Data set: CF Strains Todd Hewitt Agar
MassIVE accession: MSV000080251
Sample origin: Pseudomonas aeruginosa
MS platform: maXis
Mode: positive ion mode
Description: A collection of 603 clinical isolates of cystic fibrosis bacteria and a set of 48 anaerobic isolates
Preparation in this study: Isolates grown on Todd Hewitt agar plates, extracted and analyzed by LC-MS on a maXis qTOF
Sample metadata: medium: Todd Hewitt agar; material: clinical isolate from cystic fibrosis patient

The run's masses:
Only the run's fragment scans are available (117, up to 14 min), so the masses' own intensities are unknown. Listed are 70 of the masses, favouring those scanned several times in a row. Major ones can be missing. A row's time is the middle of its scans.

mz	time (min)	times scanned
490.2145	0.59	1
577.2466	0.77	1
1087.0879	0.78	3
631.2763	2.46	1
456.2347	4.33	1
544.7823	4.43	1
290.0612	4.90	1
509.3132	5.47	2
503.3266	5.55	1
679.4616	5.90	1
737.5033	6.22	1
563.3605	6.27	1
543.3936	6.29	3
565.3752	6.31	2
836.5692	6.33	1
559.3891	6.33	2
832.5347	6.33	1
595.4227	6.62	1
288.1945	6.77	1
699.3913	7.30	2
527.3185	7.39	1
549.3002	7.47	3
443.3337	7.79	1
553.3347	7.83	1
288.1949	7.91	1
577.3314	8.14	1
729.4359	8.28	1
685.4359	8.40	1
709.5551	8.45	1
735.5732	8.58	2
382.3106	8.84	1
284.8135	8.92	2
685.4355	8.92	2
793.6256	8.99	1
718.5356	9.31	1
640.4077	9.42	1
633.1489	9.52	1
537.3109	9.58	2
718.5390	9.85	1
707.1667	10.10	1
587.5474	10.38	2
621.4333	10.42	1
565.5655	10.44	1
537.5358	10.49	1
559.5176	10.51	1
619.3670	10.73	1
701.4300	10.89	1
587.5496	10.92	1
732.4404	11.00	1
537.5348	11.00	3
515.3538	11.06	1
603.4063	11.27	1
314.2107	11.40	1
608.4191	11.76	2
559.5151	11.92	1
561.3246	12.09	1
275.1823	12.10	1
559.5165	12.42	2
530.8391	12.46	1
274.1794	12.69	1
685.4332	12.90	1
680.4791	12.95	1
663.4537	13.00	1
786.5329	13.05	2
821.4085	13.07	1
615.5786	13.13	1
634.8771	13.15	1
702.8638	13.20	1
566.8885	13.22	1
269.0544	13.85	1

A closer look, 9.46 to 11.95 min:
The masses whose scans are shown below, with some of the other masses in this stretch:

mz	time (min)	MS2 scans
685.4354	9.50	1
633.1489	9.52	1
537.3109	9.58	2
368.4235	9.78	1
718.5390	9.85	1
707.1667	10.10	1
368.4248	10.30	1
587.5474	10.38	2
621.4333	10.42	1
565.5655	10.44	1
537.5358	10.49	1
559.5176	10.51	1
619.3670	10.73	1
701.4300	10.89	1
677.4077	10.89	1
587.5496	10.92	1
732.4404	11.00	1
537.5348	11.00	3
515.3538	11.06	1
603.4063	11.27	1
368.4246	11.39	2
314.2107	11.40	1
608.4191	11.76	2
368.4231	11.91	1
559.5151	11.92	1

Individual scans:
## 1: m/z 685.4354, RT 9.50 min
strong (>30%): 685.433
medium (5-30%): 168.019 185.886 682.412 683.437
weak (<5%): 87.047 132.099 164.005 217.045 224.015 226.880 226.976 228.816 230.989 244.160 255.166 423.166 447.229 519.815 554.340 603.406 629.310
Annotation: Composition C42H63NaO4P+; not identified further. This ion alone may not settle the call.

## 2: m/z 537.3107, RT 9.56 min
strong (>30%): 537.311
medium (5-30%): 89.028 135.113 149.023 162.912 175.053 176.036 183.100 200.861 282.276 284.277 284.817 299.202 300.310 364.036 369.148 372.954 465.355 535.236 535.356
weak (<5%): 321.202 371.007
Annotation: Tentative composition C31H47NaO4P+. This ion alone may not settle the call.

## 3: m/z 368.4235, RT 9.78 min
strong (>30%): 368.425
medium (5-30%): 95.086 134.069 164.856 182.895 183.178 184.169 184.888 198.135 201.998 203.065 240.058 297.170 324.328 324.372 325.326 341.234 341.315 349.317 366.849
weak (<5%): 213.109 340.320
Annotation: Tentative composition C25H54N+. This scan alone may not settle the call.

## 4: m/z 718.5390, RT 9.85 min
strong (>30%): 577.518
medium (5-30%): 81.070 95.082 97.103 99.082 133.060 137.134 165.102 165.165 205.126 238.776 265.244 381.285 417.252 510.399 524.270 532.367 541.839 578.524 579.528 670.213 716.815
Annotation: Composition C39H77NO8P+; not identified further.

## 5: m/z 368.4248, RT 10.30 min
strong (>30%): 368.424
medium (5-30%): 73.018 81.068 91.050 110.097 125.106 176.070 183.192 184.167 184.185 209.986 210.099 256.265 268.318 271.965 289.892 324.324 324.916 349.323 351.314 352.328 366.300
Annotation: Tentative composition C25H54N+.

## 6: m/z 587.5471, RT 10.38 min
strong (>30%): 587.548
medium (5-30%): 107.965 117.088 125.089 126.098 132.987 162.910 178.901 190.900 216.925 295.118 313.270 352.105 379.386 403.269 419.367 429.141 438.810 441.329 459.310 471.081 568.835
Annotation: Tentative composition C36H72N2NaO2+. This ion alone may not settle the call.

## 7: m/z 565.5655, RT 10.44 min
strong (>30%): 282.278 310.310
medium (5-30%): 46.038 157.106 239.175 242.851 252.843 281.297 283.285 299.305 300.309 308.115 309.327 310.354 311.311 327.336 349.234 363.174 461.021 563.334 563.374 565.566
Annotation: [M+H]+ of C36H72N2O2; probably N-[2-(hexadecanoylamino)ethyl]octadecanamide, CCCCCCCCCCCCCCCCCC(=O)NCCNC(=O)CCCCCCCCCCCCCCC or a near isomer. Estimated probability 0.74. Class: Fatty Acyls.
Assigned peaks:
  282.278 = C18H36NO+
  299.305 = C18H39N2O+
  309.327 = C20H41N2+
  310.310 = C20H40NO+
  327.336 = C20H43N2O+
  565.566 = precursor

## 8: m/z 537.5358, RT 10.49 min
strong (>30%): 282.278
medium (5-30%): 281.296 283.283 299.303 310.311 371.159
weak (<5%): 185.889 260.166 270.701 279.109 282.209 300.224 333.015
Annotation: Tentative composition C34H69N2O2+. Estimated probability 0.57.
Assigned peaks:
  281.296 = C18H37N2+
  282.278 = C18H36NO+
  299.303 = C18H39N2O+
  310.311 = C20H40NO+
Chance of each structure for C34H68N2O2 [M+H]+:
  N-[2-(hexadecanoylamino)ethyl]hexadecanamide, CCCCCCCCCCCCCCCC(=O)NCCNC(=O)CCCCCCCCCCCCCCC (0.29)
  not listed (0.71)

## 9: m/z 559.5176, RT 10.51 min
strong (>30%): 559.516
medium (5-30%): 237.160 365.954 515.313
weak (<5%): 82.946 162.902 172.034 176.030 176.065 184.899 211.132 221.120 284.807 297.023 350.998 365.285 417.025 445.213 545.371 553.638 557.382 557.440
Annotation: Tentative composition C34H68N2NaO2+. This ion alone may not settle the call.

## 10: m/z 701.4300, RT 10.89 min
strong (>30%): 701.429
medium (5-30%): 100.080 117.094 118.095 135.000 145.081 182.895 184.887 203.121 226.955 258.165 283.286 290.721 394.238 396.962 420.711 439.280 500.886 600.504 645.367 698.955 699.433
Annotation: Tentative composition C40H61O10+. This scan alone may not settle the call. Much of the strong signal is not assigned to this ion.

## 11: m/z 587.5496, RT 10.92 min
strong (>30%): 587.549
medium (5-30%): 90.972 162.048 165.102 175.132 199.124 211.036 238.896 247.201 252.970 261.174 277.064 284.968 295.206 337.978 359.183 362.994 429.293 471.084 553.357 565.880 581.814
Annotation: Tentative composition C36H72N2NaO2+. This ion alone may not settle the call.

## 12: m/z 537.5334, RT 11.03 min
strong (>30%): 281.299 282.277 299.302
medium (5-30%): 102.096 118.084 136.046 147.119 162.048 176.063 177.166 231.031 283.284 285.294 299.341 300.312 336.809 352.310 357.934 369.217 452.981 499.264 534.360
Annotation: Tentative composition C34H69N2O2+. This scan alone may not settle the call. Much of the strong signal is not assigned to this ion.

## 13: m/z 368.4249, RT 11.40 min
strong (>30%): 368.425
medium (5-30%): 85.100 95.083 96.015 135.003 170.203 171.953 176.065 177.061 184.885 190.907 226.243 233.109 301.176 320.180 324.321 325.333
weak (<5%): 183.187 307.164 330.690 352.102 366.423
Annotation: Tentative composition C25H54N+.

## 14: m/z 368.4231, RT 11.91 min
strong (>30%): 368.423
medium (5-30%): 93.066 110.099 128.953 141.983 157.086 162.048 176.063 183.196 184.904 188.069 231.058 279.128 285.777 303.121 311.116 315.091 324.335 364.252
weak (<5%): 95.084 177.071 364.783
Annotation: Tentative composition C25H54N+. This scan alone may not settle the call.

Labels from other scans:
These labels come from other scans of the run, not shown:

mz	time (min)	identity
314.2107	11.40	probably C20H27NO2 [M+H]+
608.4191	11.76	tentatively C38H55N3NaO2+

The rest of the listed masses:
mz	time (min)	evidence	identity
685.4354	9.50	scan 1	probably C42H63NaO4P+
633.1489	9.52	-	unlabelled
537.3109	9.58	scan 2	tentatively C31H47NaO4P+
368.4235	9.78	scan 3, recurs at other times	tentatively C25H54N+ (perhaps background, or a peak's tail)
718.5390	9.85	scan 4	probably C39H77NO8P+
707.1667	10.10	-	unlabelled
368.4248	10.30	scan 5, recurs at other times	tentatively C25H54N+ (perhaps background, or a peak's tail)
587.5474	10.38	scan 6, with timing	probably [M+Na]+ of the molecule that gives 565.5655 (likely N-[2-(hexadecanoylamino)ethyl]octadecanamide or an isomer), usually a lab contaminant
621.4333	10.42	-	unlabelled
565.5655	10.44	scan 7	likely N-[2-(hexadecanoylamino)ethyl]octadecanamide or an isomer, C36H72N2O2 [M+H]+, usually a lab contaminant
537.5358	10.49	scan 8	tentatively C34H69N2O2+
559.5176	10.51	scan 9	tentatively C34H68N2NaO2+
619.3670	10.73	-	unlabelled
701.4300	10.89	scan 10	tentatively C40H61O10+ (the spectrum may be mixed)
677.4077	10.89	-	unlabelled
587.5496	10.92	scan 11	tentatively C36H72N2NaO2+
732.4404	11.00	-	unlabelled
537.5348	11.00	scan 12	tentatively C34H69N2O2+ (the spectrum may be mixed)
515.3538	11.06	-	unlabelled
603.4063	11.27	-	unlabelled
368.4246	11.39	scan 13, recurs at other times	tentatively C25H54N+ (perhaps background, or a peak's tail)
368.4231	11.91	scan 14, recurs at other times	tentatively C25H54N+ (perhaps background, or a peak's tail)
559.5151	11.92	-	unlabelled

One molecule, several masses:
- At 10.44 min, 2 masses probably come from one molecule, likely N-[2-(hexadecanoylamino)ethyl]octadecanamide or an isomer (C36H72N2O2), usually a lab contaminant: 565.5655 [M+H]+ and 587.5474 [M+Na]+.